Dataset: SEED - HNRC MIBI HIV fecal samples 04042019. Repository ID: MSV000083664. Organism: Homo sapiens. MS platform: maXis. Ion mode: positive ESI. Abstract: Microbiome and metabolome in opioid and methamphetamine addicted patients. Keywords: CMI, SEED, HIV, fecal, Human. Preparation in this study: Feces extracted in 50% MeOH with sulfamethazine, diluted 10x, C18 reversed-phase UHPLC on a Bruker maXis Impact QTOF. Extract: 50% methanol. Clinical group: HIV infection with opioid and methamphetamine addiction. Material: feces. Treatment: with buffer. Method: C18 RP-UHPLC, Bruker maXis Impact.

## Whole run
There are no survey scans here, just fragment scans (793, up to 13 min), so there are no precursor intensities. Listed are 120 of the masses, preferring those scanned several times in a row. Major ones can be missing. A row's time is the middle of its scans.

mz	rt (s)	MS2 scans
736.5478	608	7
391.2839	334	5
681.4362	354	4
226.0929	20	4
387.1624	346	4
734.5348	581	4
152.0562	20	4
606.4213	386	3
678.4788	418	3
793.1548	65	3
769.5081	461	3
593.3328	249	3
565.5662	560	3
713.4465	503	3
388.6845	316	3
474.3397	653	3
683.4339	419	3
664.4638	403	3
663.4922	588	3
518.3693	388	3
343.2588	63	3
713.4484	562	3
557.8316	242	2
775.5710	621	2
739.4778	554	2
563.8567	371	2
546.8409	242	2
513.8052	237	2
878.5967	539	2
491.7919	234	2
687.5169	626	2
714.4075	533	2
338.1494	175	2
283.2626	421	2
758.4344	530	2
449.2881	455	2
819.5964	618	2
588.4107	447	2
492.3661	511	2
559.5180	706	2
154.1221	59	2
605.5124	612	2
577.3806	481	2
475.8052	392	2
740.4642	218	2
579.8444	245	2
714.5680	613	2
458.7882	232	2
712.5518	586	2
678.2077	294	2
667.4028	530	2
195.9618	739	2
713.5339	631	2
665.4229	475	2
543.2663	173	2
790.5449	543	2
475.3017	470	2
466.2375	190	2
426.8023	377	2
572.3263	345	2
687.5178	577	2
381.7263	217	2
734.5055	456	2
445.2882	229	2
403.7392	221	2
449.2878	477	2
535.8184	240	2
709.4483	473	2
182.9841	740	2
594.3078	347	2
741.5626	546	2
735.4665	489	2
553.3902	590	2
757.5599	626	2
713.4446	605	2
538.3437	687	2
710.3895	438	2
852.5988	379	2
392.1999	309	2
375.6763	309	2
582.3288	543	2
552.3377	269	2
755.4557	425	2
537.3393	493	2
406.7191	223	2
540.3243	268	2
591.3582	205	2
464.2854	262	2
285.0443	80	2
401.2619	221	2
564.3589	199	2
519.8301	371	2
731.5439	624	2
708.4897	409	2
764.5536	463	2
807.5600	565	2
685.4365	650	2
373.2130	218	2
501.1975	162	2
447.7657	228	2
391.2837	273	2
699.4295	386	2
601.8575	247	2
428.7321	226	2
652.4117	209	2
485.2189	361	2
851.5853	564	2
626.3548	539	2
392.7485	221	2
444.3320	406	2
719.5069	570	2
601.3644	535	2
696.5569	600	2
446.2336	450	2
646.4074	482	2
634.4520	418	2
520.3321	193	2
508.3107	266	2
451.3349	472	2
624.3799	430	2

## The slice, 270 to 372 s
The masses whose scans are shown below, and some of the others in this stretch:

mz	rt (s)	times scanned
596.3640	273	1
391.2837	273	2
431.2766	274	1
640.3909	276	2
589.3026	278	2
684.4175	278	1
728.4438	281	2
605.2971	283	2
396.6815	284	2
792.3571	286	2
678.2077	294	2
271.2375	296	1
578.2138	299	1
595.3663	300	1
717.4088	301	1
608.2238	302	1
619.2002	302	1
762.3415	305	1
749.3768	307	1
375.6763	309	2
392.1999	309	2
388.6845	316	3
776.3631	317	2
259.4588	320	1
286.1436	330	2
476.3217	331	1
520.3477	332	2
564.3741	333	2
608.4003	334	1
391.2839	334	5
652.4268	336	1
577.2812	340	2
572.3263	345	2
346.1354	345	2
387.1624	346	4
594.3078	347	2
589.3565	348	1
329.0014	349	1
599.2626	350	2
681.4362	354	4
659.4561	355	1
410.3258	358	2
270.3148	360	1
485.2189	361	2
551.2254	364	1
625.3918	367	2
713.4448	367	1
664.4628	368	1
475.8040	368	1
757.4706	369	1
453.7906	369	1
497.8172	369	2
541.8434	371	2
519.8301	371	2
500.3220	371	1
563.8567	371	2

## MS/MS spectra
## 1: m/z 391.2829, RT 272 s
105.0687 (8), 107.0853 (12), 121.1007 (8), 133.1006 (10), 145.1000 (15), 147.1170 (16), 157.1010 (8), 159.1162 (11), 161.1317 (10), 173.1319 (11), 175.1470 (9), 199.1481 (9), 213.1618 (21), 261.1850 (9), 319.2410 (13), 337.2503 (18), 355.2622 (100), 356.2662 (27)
Neutral formula C24H40O5 ([M+H-H2O]+); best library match cholic acid, SMILES CC(CCC(=O)O)C1CCC2C3C(O)CC4CC(O)CCC4(C)C3CC(O)C12C. Class: Steroids and steroid derivatives.
Fragment ions: 105.0687: C8H9+; 107.0853: C8H11+; 121.1007: C9H13+; 133.1006: C10H13+; 145.1000: C11H13+; 147.1170: C11H15+; 157.1010: C12H13+; 159.1162: C12H15+; 161.1317: C12H17+; 173.1319: C13H17+; 175.1470: C13H19+; 199.1481: C15H19+; 261.1850: C17H25O2+; 319.2410: C24H31+; 337.2503: C24H33O+ (loss of 3 H2O); 355.2622: C24H35O2+ (loss of 2 H2O)

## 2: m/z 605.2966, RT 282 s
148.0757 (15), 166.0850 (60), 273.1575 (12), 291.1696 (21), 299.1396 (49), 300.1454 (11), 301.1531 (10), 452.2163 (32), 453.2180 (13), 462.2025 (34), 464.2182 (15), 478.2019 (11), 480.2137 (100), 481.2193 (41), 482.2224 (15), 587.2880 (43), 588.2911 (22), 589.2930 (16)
C33H41N4O7+; most likely C33H40N4O7 as [M+H]+. No structure assigned. Confidence 0.96. Class: Tetrapyrroles and derivatives.
Fragment ions: 148.0757: C9H10NO+; 166.0850: C9H12NO2+; 291.1696: C16H23N2O3+; 299.1396: C20H17N3+•; 301.1531: C17H21N2O3+; 452.2163: C25H30N3O5+; 480.2137: C31H30NO4+; 588.2911: C33H40N4O6+•

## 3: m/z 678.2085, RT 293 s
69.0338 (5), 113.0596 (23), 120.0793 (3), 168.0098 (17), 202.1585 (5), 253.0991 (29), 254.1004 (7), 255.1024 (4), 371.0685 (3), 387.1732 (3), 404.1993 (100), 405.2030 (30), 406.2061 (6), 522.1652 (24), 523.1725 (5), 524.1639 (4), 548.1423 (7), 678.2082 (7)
By mass alone: 113.0596 C6H9O2+, 69.0338 C4H5O+.

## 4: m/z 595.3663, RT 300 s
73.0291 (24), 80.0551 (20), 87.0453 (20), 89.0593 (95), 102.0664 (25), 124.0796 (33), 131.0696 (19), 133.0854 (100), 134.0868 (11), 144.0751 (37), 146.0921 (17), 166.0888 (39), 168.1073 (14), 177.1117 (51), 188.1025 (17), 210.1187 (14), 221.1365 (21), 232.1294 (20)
By mass alone: 146.0921 C5H12N3O2+, 133.0854 C6H13O3+, 131.0696 C6H11O3+, 89.0593 C4H9O2+. Commonly read as 133.0854 (polyethylene glycol unit), 89.0593 (polyethylene glycol unit), though other structures fit.

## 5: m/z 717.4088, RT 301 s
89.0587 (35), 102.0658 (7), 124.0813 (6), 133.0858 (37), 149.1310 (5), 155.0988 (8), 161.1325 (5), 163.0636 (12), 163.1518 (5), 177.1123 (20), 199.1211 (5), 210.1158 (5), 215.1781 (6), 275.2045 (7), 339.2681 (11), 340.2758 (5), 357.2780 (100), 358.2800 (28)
By mass alone: 161.1325 C12H17+, 133.0858 C6H13O3+, 102.0658 C3H8N3O+. Commonly read as 133.0858 (polyethylene glycol unit), though other structures fit.

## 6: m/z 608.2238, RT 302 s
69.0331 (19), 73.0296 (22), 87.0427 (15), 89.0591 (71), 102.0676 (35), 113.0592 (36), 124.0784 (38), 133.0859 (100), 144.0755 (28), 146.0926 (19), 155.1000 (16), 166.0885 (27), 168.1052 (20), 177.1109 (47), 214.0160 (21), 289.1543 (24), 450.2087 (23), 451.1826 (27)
By mass alone: 133.0859 C6H13O3+, 113.0592 C6H9O2+, 89.0591 C4H9O2+, 69.0331 C4H5O+. Commonly read as 133.0859 (polyethylene glycol unit), 89.0591 (polyethylene glycol unit), though other structures fit.

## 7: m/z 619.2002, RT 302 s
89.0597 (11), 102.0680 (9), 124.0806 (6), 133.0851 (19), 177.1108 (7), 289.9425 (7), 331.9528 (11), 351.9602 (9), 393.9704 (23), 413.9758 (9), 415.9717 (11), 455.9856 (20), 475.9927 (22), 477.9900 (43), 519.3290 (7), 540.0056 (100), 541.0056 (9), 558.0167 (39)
By mass alone: 133.0851 C6H13O3+, 89.0597 C4H9O2+. Commonly read as 133.0851 (polyethylene glycol unit), though other structures fit.

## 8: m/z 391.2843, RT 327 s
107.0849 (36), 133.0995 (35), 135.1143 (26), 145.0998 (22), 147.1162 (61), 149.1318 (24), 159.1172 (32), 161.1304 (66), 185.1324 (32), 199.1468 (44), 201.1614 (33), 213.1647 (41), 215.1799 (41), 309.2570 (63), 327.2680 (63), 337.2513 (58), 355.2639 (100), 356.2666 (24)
The ion is C24H39O4+. Confidence 1.00.
Fragment ions: 107.0849: C8H11+; 145.0998: C11H13+; 147.1162: C11H15+; 149.1318: C11H17+; 159.1172: C12H15+; 185.1324: C14H17+; 199.1468: C15H19+; 309.2570: C23H33+; 327.2680: C23H35O+ (loss of CH2O2 + H2O); 337.2513: C24H33O+ (loss of 3 H2O)

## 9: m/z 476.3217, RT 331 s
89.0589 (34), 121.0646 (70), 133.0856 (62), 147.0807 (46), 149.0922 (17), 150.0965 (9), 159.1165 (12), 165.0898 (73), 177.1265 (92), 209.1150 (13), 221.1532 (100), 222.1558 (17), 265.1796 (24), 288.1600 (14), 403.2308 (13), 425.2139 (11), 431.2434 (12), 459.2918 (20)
C24H46NO8+; most likely C24H42O8 as [M+NH4]+. No structure assigned. Confidence 0.97. Class: Benzene and substituted derivatives.
Candidates for C24H42O8 [M+NH4]+, with the chance of each: CC(C)(C)c1ccc(OCCOCCOCCOCCOCCOCCOCCO)cc1 (in silico): 0.20; not listed: 0.80
Fragment ions: 89.0589: C4H9O2+; 121.0646: C8H9O+; 133.0856: C6H13O3+; 147.0807: C10H11O+; 159.1165: C12H15+; 165.0898: C10H13O2+; 177.1265: C12H17O+; 221.1532: C14H21O2+; 403.2308: C20H35O8+ (loss of C4H11N); 459.2918: C24H43O8+ (loss of NH3)

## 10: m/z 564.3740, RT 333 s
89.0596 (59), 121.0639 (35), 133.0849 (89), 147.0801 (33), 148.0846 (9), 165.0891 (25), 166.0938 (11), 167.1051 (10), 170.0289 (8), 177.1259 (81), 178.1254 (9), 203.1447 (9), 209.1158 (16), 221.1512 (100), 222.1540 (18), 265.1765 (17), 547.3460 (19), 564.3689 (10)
C28H54NO10+; most likely C28H50O10 as [M+NH4]+. No structure assigned. Confidence 0.97. Class: Benzene and substituted derivatives.
Candidates for C28H50O10 [M+NH4]+, with the chance of each: CC(C)(C)c1ccc(OCCOCCOCCOCCOCCOCCOCCOCCOCCO)cc1 (in silico): 0.19; not listed: 0.81
Fragment ions: 89.0596: C4H9O2+; 121.0639: C8H9O+; 133.0849: C6H13O3+; 147.0801: C10H11O+; 167.1051: C10H15O2+; 170.0289: C3H8NO7+; 177.1259: C12H17O+; 209.1158: C12H17O3+; 547.3460: C28H51O10+ (loss of NH3); 564.3689: precursor

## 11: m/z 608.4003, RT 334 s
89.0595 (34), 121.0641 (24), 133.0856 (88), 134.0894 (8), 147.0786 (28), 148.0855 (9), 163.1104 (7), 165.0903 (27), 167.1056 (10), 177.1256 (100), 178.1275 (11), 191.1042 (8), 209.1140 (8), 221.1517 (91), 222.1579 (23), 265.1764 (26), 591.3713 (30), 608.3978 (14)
C30H58NO11+; most likely C30H54O11 as [M+NH4]+. No structure assigned.

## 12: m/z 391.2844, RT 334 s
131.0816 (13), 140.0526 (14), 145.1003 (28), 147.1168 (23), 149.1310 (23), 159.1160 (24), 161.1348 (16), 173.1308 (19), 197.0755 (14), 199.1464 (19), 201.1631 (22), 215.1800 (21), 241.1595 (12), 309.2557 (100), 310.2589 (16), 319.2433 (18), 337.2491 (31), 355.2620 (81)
C24H39O4+; most likely C24H38O4 as [M+H]+. No structure assigned. Confidence 0.87. Class: Steroids and steroid derivatives. This scan alone may not settle the call.
Fragment ions: 145.1003: C11H13+; 147.1168: C11H15+; 149.1310: C11H17+; 159.1160: C12H15+; 173.1308: C13H17+; 199.1464: C15H19+; 201.1631: C15H21+; 309.2557: C23H33+; 355.2620: C24H35O2+ (loss of 2 H2O)

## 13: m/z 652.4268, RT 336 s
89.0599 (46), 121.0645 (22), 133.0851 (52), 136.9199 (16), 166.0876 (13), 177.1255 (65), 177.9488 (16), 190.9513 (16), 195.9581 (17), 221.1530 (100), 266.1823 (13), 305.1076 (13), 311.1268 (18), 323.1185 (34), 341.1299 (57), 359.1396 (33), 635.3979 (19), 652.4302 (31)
Ion formula probably C32H62NO12+. Confidence 0.78.
Fragment ions: 89.0599: C4H9O2+; 121.0645: C8H9O+; 133.0851: C6H13O3+; 221.1530: C14H21O2+; 305.1076: C9H21O11+; 311.1268: C19H19O4+; 635.3979: C32H59O12+ (loss of NH3); 652.4302: precursor

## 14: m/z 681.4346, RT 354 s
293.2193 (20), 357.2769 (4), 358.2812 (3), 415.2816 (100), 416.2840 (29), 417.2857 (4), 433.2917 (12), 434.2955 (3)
Tentative formulas, best first: C31H68N2NaO8P2+, score 0.17.

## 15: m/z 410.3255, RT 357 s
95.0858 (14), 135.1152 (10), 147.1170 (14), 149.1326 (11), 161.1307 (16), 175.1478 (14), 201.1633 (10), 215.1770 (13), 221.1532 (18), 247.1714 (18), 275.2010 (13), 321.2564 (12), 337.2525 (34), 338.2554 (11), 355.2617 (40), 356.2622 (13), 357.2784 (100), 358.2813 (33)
[M+NH4]+ of C24H40O4; probably Deoxycholic acid, CC(CCC(=O)O)C1CCC2C3CCC4CC(O)CCC4(C)C3CC(O)C12C or a near isomer. Much of the strong signal is not assigned to this ion.

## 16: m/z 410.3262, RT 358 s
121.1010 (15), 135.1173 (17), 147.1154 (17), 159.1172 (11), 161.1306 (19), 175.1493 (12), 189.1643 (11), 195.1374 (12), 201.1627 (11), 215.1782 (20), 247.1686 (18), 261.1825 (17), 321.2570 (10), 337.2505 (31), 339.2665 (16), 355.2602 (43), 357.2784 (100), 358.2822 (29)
[M+NH4]+ of C24H40O4; probably Deoxycholic acid, CC(CCC(=O)O)C1CCC2C3CCC4CC(O)CCC4(C)C3CC(O)C12C or a near isomer. Confidence 0.87. Class: Steroids and steroid derivatives.
Candidates for C24H40O4 [M+NH4]+, with the chance of each: Deoxycholic acid, CC(CCC(=O)O)C1CCC2C3CCC4CC(O)CCC4(C)C3CC(O)C12C: 0.14; Hyodeoxycholic acid, CC(CCC(=O)O)C1CCC2C3CC(O)C4CC(O)CCC4(C)C3CCC12C: 0.11; ChenoDeoxyCholic acid, CC(CCC(=O)O)C1CCC2C3C(O)CC4CC(O)CCC4(C)C3CCC12C: 0.07; CC1CCC2(C)C(C1)CC(O)C1C3CCC(C(C)CCC(=O)O)C3C(O)CC12: 0.06; CC(CCC(=O)O)C1CCC2C3CCC4CC(O)CCC4(C)C3C(O)CC12C: 0.04; not listed: 0.58
Fragment ions: 121.1010: C9H13+; 135.1173: C10H15+; 147.1154: C11H15+; 159.1172: C12H15+; 195.1374: C12H19O2+; 201.1627: C15H21+; 215.1782: C16H23+; 321.2570: C24H33+; 339.2665: C24H35O+; 357.2784: C24H37O2+ (loss of 2 H2O + NH3)

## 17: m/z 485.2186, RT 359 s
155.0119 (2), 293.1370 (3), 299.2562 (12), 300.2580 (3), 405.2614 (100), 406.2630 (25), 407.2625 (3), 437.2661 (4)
Ion formula probably C22H38NaO8S+.

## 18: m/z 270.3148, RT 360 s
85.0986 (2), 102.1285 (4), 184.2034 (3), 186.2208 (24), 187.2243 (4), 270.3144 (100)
The ion is C18H40N+. Confidence 0.96. Class: Organonitrogen compounds. This scan alone may not settle the call.
Fragment ions: 186.2208: C12H28N+ (loss of C6H12); 270.3144: precursor

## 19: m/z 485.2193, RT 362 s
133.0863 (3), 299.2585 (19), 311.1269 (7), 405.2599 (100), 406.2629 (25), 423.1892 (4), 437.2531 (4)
Ion formula probably C22H38NaO8S+. Confidence 0.73.
Fragment ions: 311.1269: C14H24NaO4S+; 405.2599: C22H38NaO5+ (loss of SO3)

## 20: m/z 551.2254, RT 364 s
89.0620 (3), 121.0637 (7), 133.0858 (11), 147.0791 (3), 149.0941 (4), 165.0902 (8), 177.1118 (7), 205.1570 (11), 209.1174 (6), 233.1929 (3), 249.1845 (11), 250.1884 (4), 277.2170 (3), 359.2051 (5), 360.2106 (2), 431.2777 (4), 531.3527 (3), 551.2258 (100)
By mass alone: 133.0858 C6H13O3+. Commonly read as 133.0858 (polyethylene glycol unit), though other structures fit.

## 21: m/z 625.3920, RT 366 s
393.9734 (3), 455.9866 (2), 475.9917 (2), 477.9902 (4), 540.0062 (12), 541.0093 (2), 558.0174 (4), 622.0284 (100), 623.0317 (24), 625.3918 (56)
Ion formula probably C34H57O10+. This spectrum alone may not be enough to confirm it. Much of the strong signal is not assigned to this ion.

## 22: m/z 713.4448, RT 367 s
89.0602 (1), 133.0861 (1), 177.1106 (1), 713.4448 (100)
C36H66NaO12+; most likely C36H66O12 as [M+Na]+. No structure assigned. Another ion of the same compound would help confirm this. Confidence 0.89.
Fragment ions: 89.0602: C4H9O2+; 133.0861: C6H13O3+; 177.1106: C8H17O4+; 713.4448: precursor

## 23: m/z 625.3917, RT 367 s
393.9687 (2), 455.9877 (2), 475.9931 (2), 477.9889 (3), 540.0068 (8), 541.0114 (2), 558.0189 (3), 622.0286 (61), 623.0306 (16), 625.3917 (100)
Ion formula probably C32H58NaO10+. Another ion of the same compound would help confirm this.

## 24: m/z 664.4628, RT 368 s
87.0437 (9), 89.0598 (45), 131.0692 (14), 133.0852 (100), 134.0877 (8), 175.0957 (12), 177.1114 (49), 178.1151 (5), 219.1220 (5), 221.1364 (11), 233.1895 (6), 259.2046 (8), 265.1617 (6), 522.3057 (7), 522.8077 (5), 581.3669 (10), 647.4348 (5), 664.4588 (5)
Ion formula probably C34H66NO11+. Confidence 0.69.
Candidates for C34H62O11 [M+NH4]+, with the chance of each: Oxtoxynol-10, CC(C)(C)CC(C)(C)c1ccc(OCCOCCOCCOCCOCCOCCOCCOCCOCCOCCO)cc1: 0.35; CCCCCCCCc1ccc(OCCOCCOCCOCCOCCOCCOCCOCCOCCOCCO)cc1: 0.08; CCCCCCCCc1ccccc1OCCOCCOCCOCCOCCOCCOCCOCCOCCOCCO: 0.06; CC(C)(C)c1ccc(OCCOCCOCCOCCOCCOCCOCCOCCOCCOCCO)c(C(C)(C)C)c1: 0.06; CCCCCC(C)(C)c1ccc(OCCOCCOCCOCCOCCOCCOCCOCCOCCOCCO)cc1: 0.05; not listed: 0.40
Fragment ions: 87.0437: C4H7O2+; 89.0598: C4H9O2+; 131.0692: C6H11O3+; 133.0852: C6H13O3+; 175.0957: C8H15O4+; 177.1114: C8H17O4+; 219.1220: C10H19O5+; 233.1895: C16H25O+; 259.2046: C18H27O+; 647.4348: C34H63O11+ (loss of NH3); 664.4588: precursor

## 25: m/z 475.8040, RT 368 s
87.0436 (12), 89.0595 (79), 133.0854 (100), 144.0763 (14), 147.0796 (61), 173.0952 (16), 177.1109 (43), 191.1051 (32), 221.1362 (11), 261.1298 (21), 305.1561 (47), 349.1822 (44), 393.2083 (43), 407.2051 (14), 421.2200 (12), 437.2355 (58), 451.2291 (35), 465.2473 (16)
By mass alone: 144.0763 C5H10N3O2+, 133.0854 C6H13O3+, 89.0595 C4H9O2+, 87.0436 C4H7O2+. Commonly read as 133.0854 (polyethylene glycol unit), 89.0595 (polyethylene glycol unit), though other structures fit.

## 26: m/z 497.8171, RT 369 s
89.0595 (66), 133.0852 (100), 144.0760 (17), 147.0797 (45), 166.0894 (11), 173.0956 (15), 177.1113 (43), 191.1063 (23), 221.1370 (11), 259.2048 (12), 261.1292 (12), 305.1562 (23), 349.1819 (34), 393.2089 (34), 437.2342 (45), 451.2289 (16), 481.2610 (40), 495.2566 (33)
By mass alone: 144.0760 C5H10N3O2+, 133.0852 C6H13O3+, 89.0595 C4H9O2+. Commonly read as 133.0852 (polyethylene glycol unit), 89.0595 (polyethylene glycol unit), though other structures fit.

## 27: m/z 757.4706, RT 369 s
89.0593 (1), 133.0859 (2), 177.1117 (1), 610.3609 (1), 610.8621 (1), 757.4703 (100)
C38H70NaO13+; most likely C38H70O13 as [M+Na]+. No structure assigned. Another ion of the same compound would help confirm this. Confidence 0.83.
Fragment ions: 89.0593: C4H9O2+; 133.0859: C6H13O3+; 177.1117: C8H17O4+; 757.4703: precursor

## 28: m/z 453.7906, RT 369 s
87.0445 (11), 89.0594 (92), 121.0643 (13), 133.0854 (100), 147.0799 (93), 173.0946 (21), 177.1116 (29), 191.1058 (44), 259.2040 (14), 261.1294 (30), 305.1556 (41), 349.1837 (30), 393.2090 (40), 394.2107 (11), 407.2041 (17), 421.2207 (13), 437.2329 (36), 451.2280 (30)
By mass alone: 133.0854 C6H13O3+, 121.0643 C8H9O+, 89.0594 C4H9O2+. Commonly read as 133.0854 (polyethylene glycol unit), 89.0594 (polyethylene glycol unit), though other structures fit.

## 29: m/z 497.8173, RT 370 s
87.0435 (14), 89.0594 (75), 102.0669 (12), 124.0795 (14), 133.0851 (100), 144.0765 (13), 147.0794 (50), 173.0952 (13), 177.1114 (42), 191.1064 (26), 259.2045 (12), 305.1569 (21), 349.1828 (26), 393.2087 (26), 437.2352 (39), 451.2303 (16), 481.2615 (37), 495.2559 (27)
By mass alone: 144.0765 C5H10N3O2+, 133.0851 C6H13O3+, 89.0594 C4H9O2+, 87.0435 C4H7O2+. Commonly read as 133.0851 (polyethylene glycol unit), 89.0594 (polyethylene glycol unit), though other structures fit.

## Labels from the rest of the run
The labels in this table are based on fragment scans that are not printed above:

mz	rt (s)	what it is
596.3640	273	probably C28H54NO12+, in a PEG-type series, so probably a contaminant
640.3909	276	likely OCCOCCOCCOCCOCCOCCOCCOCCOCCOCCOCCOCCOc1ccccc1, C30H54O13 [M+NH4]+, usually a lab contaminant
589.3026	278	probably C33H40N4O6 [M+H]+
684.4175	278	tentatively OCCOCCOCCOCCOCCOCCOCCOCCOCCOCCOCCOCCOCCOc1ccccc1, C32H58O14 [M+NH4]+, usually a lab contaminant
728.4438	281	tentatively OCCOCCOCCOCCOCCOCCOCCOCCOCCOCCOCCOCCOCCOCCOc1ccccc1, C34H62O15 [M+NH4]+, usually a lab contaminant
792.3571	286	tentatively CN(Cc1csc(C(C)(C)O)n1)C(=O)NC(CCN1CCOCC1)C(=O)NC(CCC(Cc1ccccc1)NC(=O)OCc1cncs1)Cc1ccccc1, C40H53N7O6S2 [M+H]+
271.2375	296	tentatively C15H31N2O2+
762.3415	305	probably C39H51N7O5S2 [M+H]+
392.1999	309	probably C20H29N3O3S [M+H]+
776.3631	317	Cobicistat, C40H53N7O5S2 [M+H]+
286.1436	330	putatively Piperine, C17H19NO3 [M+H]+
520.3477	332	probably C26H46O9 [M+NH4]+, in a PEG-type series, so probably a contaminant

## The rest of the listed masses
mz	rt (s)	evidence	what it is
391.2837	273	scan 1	putatively cholic acid, C24H40O5 [M+H-H2O]+
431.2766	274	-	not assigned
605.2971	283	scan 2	probably C33H40N4O7 [M+H]+
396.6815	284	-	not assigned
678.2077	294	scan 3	not assigned
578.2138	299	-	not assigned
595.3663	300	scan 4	not assigned
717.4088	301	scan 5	not assigned
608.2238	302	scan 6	not assigned
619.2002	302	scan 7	not assigned
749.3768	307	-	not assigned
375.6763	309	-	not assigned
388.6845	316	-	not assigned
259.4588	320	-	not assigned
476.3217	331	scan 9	probably C24H42O8 [M+NH4]+, in a PEG-type series, so probably a contaminant
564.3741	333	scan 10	probably C28H50O10 [M+NH4]+, in a PEG-type series, so probably a contaminant
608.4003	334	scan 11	probably C30H54O11 [M+NH4]+, in a PEG-type series, so probably a contaminant
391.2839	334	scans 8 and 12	probably C24H38O4 [M+H]+
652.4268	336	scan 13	tentatively C32H62NO12+, in a PEG-type series, so probably a contaminant
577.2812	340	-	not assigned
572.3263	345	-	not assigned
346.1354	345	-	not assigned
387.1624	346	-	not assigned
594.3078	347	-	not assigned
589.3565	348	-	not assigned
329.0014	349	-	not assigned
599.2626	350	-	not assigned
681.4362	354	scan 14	not assigned
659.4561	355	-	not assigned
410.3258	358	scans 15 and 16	likely Deoxycholic acid or an isomer, C24H40O4 [M+NH4]+ (the spectrum may be mixed)
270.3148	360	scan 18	probably C18H40N+
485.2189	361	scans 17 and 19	tentatively C22H38NaO8S+
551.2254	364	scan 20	not assigned
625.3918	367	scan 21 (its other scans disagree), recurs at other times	tentatively C34H57O10+ (the spectrum may be mixed) (perhaps background, or a peak's tail)
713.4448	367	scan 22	probably C36H66O12 [M+Na]+
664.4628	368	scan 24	tentatively C34H66NO11+, in a PEG-type series, so probably a contaminant
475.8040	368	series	probably an ethoxylated polymer, in a series 44.026 Da apart in neutral mass
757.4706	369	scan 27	probably C38H70O13 [M+Na]+
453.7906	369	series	probably an ethoxylated polymer, in a series 44.026 Da apart in neutral mass
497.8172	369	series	probably an ethoxylated polymer, in a series 44.026 Da apart in neutral mass
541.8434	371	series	probably an ethoxylated polymer, in a series 44.026 Da apart in neutral mass
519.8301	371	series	probably an ethoxylated polymer, in a series 44.026 Da apart in neutral mass
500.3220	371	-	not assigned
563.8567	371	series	probably an ethoxylated polymer, in a series 44.026 Da apart in neutral mass